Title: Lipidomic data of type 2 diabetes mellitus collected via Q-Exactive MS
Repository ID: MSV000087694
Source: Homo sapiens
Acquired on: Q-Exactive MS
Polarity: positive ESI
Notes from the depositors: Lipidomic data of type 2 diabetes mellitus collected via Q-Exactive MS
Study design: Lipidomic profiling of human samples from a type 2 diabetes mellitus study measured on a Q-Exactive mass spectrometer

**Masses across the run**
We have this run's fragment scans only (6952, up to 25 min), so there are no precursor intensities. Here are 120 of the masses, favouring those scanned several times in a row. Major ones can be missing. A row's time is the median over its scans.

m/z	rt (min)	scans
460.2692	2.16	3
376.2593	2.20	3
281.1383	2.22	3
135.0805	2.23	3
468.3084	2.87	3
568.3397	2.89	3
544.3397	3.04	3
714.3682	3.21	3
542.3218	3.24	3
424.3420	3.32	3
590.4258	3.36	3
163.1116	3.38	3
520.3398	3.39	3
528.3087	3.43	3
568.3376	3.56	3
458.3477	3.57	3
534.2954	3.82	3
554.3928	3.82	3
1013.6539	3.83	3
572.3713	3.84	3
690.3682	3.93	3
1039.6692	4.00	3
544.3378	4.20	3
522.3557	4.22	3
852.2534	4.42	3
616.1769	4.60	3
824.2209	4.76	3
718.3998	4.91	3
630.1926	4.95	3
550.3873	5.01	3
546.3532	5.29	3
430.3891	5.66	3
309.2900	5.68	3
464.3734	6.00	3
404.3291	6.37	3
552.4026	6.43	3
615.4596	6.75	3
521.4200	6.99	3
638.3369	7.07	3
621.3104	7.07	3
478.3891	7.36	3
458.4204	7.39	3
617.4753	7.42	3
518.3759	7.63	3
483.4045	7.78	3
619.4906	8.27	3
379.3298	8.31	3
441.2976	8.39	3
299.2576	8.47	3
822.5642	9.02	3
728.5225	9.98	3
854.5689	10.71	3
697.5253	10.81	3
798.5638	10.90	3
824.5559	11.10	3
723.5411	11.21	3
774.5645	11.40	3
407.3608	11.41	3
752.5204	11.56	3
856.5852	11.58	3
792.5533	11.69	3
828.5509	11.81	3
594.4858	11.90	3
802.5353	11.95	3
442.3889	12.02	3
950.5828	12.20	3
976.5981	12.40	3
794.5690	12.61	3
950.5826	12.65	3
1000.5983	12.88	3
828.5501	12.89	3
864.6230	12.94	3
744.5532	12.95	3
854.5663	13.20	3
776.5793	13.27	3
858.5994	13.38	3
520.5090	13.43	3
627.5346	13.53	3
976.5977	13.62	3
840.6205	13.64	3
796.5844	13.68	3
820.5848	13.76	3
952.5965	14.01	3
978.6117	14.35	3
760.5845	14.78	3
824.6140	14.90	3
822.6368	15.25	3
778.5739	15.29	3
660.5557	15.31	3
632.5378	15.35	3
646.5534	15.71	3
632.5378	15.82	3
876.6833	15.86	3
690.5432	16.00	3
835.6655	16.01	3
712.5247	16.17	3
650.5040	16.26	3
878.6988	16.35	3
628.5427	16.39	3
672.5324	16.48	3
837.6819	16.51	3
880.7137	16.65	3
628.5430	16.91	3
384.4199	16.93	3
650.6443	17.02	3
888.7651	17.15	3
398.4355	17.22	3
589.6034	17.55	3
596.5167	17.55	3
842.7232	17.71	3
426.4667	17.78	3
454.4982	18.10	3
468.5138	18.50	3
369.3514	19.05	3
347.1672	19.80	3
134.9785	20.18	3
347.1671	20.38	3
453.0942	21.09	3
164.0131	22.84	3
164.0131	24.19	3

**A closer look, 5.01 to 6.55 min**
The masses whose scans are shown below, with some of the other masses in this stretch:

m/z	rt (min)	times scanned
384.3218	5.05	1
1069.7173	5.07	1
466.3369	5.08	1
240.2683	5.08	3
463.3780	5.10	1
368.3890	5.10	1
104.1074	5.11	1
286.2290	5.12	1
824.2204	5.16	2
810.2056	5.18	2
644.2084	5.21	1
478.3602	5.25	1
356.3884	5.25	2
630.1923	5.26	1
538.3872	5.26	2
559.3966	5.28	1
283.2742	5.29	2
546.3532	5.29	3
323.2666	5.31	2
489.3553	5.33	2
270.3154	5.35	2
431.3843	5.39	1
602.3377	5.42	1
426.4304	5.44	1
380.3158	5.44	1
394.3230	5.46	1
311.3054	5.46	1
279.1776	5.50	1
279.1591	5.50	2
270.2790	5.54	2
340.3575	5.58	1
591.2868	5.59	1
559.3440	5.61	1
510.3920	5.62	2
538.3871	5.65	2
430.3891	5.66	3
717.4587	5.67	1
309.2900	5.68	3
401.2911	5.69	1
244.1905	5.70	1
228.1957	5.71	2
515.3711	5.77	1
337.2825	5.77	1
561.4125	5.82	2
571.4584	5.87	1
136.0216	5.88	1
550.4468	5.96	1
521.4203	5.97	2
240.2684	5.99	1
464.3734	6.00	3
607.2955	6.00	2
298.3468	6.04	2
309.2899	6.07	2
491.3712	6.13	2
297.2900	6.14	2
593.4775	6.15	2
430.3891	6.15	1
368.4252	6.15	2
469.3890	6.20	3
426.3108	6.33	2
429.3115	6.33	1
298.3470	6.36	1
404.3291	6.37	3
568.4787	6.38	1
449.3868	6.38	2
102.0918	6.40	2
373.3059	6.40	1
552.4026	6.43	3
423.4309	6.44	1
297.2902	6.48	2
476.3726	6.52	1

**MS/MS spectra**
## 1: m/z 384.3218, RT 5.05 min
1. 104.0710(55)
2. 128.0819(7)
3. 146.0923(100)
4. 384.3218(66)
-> Ion C21H42N3O3+, likely [M+H]+ of C21H41N3O3; structure open. Confidence 0.91.
Possible structures for C21H41N3O3 [M+H]+ (probability):
  15% CCCCCCCCCCCCCCCC(=O)NC(=N)N(C)CC(=O)OC (in silico)
  85% other
Assigned peaks:
  m/z 104.0710 C4H10NO2+
  m/z 128.0819 C5H10N3O+
  m/z 146.0923 C5H12N3O2+
  m/z 384.3218 C21H42N3O3+ precursor

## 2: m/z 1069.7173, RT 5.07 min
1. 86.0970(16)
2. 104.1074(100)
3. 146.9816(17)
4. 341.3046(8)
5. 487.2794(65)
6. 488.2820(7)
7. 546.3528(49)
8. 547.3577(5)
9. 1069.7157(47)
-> Ion formula C52H108N2NaO14P2+; adduct and structure open. Confidence 0.99.
Assigned peaks:
  m/z 86.0970 C5H12N+
  m/z 104.1074 C5H14NO+
  m/z 146.9816 C2H5NaO4P+
  m/z 1069.7157 C52H108N2NaO14P2+ precursor

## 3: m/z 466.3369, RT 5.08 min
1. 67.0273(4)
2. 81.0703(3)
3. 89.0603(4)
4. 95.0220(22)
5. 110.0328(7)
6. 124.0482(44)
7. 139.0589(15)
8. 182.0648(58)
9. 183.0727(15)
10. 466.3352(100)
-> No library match. Formula: undetermined. Low-mass fragments fit 89.0603 C4H9O2+, 81.0703 C6H9+.

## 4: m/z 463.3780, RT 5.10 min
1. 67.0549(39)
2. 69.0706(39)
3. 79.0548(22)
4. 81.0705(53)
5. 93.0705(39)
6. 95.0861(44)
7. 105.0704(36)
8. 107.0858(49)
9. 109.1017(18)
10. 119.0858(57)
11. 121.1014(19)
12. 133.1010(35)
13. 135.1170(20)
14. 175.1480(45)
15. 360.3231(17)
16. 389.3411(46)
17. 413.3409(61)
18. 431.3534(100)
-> Ion formula C29H51O4+; adduct and structure open. Confidence 0.97.
Assigned peaks:
  m/z 67.0549 C5H7+
  m/z 69.0706 C5H9+
  m/z 79.0548 C6H7+
  m/z 81.0705 C6H9+
  m/z 93.0705 C7H9+
  m/z 95.0861 C7H11+
  m/z 105.0704 C8H9+
  m/z 107.0858 C8H11+
  m/z 109.1017 C8H13+
  m/z 119.0858 C9H11+
  m/z 121.1014 C9H13+
  m/z 133.1010 C10H13+
  m/z 135.1170 C10H15+
  m/z 175.1480 C13H19+
  m/z 431.3534 C28H47O3+

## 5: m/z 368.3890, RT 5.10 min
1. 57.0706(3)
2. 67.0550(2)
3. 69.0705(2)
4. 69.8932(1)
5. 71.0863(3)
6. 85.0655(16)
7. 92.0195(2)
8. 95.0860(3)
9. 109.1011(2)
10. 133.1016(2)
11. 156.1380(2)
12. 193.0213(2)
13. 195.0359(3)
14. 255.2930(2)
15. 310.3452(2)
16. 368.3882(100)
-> Ion formula C24H50NO+; adduct and structure open. Confidence 0.99.
Assigned peaks:
  m/z 57.0706 C4H9+
  m/z 67.0550 C5H7+
  m/z 69.0705 C5H9+
  m/z 71.0863 C5H11+
  m/z 85.0655 C5H9O+
  m/z 95.0860 C7H11+
  m/z 109.1011 C8H13+
  m/z 156.1380 C9H18NO+
  m/z 368.3882 C24H50NO+ precursor

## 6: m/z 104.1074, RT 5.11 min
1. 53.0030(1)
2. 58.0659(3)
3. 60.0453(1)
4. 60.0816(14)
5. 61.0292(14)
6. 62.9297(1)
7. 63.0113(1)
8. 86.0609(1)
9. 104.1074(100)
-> Ion formula C5H14NO+; adduct and structure open. May be an in-source fragment. Confidence 0.98.
Assigned peaks:
  m/z 58.0659 C3H8N+
  m/z 60.0453 C2H6NO+
  m/z 60.0816 C3H10N+
  m/z 104.1074 C5H14NO+ precursor

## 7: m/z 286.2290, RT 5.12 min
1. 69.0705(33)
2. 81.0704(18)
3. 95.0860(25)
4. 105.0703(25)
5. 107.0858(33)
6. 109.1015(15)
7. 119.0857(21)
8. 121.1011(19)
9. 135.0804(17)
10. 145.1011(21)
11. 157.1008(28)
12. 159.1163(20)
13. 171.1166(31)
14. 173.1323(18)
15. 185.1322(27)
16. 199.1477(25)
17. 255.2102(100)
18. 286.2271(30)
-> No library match. Formula: undetermined. Low-mass fragments fit 145.1011 C11H13+, 121.1011 C9H13+, 119.0857 C9H11+, 109.1015 C8H13+, 107.0858 C8H11+, 105.0703 C8H9+, 95.0860 C7H11+, 81.0704 C6H9+, 69.0705 C5H9+.

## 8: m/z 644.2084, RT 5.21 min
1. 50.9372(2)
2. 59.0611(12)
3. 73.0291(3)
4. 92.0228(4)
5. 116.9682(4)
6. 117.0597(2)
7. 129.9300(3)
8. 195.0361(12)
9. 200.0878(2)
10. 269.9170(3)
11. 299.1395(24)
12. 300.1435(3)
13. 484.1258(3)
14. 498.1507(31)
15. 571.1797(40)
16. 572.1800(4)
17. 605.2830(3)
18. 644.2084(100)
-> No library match. Formula: undetermined. Mass differences fit C6H10O4 to 498.1507. Low-mass fragments fit 73.0291 C3H5O2+, 59.0611 C2H7N2+.

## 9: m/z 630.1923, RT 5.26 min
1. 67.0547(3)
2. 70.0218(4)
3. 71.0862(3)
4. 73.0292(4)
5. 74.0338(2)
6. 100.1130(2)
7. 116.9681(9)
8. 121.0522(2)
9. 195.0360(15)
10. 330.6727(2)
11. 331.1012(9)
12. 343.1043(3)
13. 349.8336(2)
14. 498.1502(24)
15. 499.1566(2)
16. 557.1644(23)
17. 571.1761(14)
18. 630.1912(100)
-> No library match. Formula: undetermined. Mass differences fit C5H8O4 to 498.1502. Low-mass fragments fit 71.0862 C5H11+, 67.0547 C5H7+.

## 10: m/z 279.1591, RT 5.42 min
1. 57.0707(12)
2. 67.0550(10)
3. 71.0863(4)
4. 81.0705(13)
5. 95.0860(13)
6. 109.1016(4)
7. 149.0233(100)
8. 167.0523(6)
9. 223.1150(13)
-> [M+H]+ of C16H22O4. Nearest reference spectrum Dibutyl phthalate, CCCCOC(=O)c1ccccc1C(=O)OCCCC; the fit is partial, so an isomer is as likely. Ambiguous: Diisobutyl phthalate (CC(C)COC(=O)c1ccccc1C(=O)OCC(C)C) fits too.
Assigned peaks:
  m/z 57.0707 C4H9+
  m/z 67.0550 C5H7+
  m/z 81.0705 C6H9+
  m/z 95.0860 C7H11+
  m/z 109.1016 C8H13+
  m/z 149.0233 C8H5O3+

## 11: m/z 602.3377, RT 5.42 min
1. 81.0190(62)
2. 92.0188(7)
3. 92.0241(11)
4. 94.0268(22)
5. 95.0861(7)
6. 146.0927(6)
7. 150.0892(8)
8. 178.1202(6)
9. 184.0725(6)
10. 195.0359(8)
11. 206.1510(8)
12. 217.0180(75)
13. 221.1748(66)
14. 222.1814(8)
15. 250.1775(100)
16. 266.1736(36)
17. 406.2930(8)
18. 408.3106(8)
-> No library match. Formula: undetermined. Low-mass fragments fit 146.0927 C5H12N3O2+, 95.0861 C7H11+, 92.0241 C4H2N3+.

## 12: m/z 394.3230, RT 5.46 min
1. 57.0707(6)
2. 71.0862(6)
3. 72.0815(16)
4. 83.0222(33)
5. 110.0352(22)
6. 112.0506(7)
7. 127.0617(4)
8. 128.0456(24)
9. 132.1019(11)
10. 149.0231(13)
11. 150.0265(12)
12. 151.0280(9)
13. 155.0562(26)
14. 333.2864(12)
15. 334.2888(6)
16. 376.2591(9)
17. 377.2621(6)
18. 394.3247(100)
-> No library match. Formula: undetermined. Low-mass fragments fit 132.1019 C6H14NO2+, 112.0506 C4H6N3O+, 110.0352 C4H4N3O+, 72.0815 C4H10N+, 71.0862 C5H11+.

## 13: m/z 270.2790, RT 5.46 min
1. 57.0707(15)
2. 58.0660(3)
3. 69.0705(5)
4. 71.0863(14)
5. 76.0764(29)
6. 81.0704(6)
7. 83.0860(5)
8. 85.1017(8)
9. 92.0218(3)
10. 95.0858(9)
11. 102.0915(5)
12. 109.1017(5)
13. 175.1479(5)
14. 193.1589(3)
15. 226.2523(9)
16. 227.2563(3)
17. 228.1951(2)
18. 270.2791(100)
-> Ion formula C17H36NO+; adduct and structure open. Confidence 0.94.
Assigned peaks:
  m/z 57.0707 C4H9+
  m/z 58.0660 C3H8N+
  m/z 69.0705 C5H9+
  m/z 71.0863 C5H11+
  m/z 76.0764 C3H10NO+
  m/z 81.0704 C6H9+
  m/z 83.0860 C6H11+
  m/z 85.1017 C6H13+
  m/z 95.0858 C7H11+
  m/z 102.0915 C5H12NO+
  m/z 109.1017 C8H13+
  m/z 270.2791 C17H36NO+ precursor

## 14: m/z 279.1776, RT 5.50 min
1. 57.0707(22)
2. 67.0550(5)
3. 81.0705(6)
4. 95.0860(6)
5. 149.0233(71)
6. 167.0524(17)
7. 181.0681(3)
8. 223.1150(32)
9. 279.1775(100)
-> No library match. Formula: undetermined. Mass differences fit C4H8 to 223.1150. Low-mass fragments fit 95.0860 C7H11+, 81.0705 C6H9+, 67.0550 C5H7+.

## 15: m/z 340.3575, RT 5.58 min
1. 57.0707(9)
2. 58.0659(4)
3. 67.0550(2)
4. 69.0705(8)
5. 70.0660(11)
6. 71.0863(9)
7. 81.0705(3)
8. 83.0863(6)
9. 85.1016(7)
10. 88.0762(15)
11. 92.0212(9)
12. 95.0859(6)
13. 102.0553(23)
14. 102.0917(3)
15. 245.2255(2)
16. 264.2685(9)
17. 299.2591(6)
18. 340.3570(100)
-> Tentative composition C22H46NO+. The call may need more than this one scan. Confidence 0.71.
Assigned peaks:
  m/z 57.0707 C4H9+
  m/z 58.0659 C3H8N+
  m/z 67.0550 C5H7+
  m/z 69.0705 C5H9+
  m/z 70.0660 C4H8N+
  m/z 71.0863 C5H11+
  m/z 81.0705 C6H9+
  m/z 83.0863 C6H11+
  m/z 85.1016 C6H13+
  m/z 88.0762 C4H10NO+
  m/z 95.0859 C7H11+
  m/z 102.0917 C5H12NO+
  m/z 340.3570 C22H46NO+ precursor

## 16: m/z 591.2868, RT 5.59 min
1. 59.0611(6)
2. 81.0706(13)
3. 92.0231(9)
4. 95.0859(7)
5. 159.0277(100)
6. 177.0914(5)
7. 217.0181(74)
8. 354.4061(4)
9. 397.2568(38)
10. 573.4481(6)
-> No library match. Formula: undetermined. Low-mass fragments fit 95.0859 C7H11+, 81.0706 C6H9+, 59.0611 C2H7N2+.

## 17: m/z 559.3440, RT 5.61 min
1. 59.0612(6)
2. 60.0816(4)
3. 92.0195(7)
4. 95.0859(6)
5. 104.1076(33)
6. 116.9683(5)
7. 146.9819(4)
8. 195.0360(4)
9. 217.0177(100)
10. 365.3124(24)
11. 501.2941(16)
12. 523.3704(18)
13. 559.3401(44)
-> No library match. Formula: undetermined. Mass differences fit HCl to 523.3704. Low-mass fragments fit 104.1076 C5H14NO+, 95.0859 C7H11+. Often a marker: 104.1076 (choline); isomers are possible.

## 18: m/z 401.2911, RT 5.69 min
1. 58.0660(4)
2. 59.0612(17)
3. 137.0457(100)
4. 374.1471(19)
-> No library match. Ranked ion formulas (unconfirmed): C23H37N4O2+ 0.29. Low-mass fragments fit 137.0457 C5H5N4O+.

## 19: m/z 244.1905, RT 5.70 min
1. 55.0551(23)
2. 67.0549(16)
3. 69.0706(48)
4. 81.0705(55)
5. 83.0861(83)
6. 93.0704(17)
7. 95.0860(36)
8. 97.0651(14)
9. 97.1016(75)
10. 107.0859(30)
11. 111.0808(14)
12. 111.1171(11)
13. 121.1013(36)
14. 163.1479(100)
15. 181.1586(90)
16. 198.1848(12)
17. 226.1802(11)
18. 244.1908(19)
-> Ion C13H26NO3+, likely [M+H]+ of C13H25NO3; structure open. Confidence 0.92. Likely class: Fatty Acyls.
Possible structures for C13H25NO3 [M+H]+ (probability):
  13% 13-amino-13-oxotridecanoic acid, NC(=O)CCCCCCCCCCCC(=O)O (in silico)
  87% other
Assigned peaks:
  m/z 55.0551 C4H7+
  m/z 67.0549 C5H7+
  m/z 69.0706 C5H9+
  m/z 81.0705 C6H9+
  m/z 83.0861 C6H11+
  m/z 93.0704 C7H9+
  m/z 95.0860 C7H11+
  m/z 97.0651 C6H9O+
  m/z 97.1016 C7H13+
  m/z 107.0859 C8H11+
  m/z 111.0808 C7H11O+
  m/z 111.1171 C8H15+
  m/z 121.1013 C9H13+
  m/z 163.1479 C12H19+
  m/z 181.1586 C12H21O+
  m/z 226.1802 C13H24NO2+
  m/z 244.1908 C13H26NO3+ precursor

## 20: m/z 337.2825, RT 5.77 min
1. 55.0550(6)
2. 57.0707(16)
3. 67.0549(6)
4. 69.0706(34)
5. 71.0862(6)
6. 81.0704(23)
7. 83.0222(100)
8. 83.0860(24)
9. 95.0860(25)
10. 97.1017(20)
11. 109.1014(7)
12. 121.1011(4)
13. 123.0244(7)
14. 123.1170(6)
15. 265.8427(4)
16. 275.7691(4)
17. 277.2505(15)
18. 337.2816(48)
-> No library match. Formula: undetermined. Low-mass fragments fit 123.1170 C9H15+, 109.1014 C8H13+, 97.1017 C7H13+, 95.0860 C7H11+, 83.0860 C6H11+, 81.0704 C6H9+, 71.0862 C5H11+, 69.0706 C5H9+, 67.0549 C5H7+.

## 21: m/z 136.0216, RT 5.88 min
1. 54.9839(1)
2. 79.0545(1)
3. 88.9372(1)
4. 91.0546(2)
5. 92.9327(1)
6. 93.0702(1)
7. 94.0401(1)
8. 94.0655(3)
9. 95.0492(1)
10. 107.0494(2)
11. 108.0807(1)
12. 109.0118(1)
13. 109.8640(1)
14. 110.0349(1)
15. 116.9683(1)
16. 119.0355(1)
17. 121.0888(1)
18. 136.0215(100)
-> Tentative composition C7H6NS+. This scan alone may not settle the call.

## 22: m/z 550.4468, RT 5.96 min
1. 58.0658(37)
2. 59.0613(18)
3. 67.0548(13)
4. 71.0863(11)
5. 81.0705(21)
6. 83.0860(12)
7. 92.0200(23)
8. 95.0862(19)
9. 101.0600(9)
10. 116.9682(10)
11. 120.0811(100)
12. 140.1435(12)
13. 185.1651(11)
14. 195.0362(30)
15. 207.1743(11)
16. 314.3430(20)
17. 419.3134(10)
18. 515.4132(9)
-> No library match. Formula: undetermined. Low-mass fragments fit 140.1435 C9H18N+, 120.0811 C8H10N+, 101.0600 C5H9O2+, 95.0862 C7H11+, 83.0860 C6H11+, 81.0705 C6H9+, 71.0863 C5H11+, 67.0548 C5H7+, 58.0658 C3H8N+. Often a marker: 120.0811 (phenylalanine immonium); isomers are possible.

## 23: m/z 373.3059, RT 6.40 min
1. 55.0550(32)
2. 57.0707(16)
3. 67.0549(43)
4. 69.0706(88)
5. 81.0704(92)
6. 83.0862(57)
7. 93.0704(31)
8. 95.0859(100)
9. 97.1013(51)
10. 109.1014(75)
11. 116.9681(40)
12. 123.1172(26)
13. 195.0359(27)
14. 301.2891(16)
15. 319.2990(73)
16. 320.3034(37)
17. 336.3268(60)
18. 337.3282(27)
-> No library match. Ranked ion formulas (unconfirmed): C20H41N2O4+ 0.36. Low-mass fragments fit 123.1172 C9H15+, 109.1014 C8H13+, 97.1013 C7H13+, 95.0859 C7H11+, 93.0704 C7H9+, 83.0862 C6H11+, 81.0704 C6H9+, 69.0706 C5H9+, 67.0549 C5H7+.

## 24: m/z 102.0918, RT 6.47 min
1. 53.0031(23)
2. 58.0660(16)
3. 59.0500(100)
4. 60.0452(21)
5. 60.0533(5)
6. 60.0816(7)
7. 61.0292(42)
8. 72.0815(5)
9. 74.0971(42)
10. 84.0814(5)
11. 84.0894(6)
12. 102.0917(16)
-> Tentative composition C5H12NO+. Confidence 0.90.
Assigned peaks:
  m/z 58.0660 C3H8N+
  m/z 59.0500 C3H7O+
  m/z 60.0452 C2H6NO+
  m/z 60.0816 C3H10N+
  m/z 72.0815 C4H10N+
  m/z 74.0971 C4H12N+
  m/z 84.0814 C5H10N+
  m/z 102.0917 C5H12NO+ precursor

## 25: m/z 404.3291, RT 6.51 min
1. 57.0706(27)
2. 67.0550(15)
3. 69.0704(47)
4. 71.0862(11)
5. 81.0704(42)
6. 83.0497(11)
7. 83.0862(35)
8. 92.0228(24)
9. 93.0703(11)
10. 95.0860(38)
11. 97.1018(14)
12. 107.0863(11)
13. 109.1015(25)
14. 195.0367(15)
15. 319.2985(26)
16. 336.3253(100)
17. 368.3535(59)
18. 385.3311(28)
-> Tentative composition C23H47ClNO2+. Confidence 0.52.
Assigned peaks:
  m/z 57.0706 C4H9+
  m/z 67.0550 C5H7+
  m/z 69.0704 C5H9+
  m/z 71.0862 C5H11+
  m/z 81.0704 C6H9+
  m/z 83.0497 C5H7O+
  m/z 83.0862 C6H11+
  m/z 93.0703 C7H9+
  m/z 95.0860 C7H11+
  m/z 97.1018 C7H13+
  m/z 107.0863 C8H11+
  m/z 109.1015 C8H13+
  m/z 368.3535 C23H46NO2+

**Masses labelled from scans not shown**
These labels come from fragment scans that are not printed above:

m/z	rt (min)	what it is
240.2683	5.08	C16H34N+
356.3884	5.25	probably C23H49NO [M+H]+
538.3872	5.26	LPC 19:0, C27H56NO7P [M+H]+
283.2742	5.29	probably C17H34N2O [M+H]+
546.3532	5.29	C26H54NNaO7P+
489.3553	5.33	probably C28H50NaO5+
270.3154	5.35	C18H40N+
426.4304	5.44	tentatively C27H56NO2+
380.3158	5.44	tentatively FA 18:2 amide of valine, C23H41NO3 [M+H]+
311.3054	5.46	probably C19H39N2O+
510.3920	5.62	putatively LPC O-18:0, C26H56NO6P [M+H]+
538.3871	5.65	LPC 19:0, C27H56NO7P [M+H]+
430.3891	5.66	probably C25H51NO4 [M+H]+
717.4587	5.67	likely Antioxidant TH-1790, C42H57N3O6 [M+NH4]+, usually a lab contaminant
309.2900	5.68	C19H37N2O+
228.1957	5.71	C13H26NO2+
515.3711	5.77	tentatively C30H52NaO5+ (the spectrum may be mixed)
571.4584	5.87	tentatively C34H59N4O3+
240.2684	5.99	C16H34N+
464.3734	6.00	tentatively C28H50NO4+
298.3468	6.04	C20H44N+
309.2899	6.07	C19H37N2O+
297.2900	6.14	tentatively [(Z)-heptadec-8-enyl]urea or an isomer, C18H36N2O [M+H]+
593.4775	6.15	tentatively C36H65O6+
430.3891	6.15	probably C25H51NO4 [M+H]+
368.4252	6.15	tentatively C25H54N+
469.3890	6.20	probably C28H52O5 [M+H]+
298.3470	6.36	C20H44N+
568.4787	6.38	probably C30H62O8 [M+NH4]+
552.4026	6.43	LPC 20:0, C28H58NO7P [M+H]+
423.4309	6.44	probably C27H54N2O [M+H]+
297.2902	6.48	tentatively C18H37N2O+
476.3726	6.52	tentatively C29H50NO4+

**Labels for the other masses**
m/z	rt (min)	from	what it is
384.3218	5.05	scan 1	probably C21H41N3O3 [M+H]+
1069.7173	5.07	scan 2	C52H108N2NaO14P2+
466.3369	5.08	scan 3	unlabelled
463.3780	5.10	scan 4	C29H51O4+
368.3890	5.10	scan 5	C24H50NO+
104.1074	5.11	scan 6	probably C5H14NO+
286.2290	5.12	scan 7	unlabelled
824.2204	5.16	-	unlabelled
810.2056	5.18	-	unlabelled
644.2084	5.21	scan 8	unlabelled
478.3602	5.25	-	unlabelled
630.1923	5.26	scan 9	unlabelled
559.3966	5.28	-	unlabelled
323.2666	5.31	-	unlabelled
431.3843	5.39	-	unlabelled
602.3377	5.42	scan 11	unlabelled
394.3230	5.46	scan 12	unlabelled
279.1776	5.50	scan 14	unlabelled
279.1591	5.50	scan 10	tentatively Dibutyl phthalate or an isomer, C16H22O4 [M+H]+, usually a lab contaminant
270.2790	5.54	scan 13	C17H36NO+
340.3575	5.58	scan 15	tentatively C22H46NO+
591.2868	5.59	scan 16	unlabelled
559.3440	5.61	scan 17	unlabelled
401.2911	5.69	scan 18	unlabelled
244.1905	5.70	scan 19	probably C13H25NO3 [M+H]+
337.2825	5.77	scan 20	unlabelled
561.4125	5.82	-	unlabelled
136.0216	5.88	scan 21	tentatively C7H6NS+
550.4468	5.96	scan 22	unlabelled
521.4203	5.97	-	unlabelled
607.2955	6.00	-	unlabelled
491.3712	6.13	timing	probably [M+Na]+ of the molecule that gives 469.3890 (C28H52O5)
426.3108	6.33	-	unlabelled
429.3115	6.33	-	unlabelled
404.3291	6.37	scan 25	tentatively C23H47ClNO2+
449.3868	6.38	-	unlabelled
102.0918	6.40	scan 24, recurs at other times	tentatively C5H12NO+ (perhaps background, or a peak's tail)
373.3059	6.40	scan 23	unlabelled

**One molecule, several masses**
- At 6.20 min, 2 masses probably come from one molecule, C28H52O5: 469.3890 [M+H]+ and 491.3712 [M+Na]+.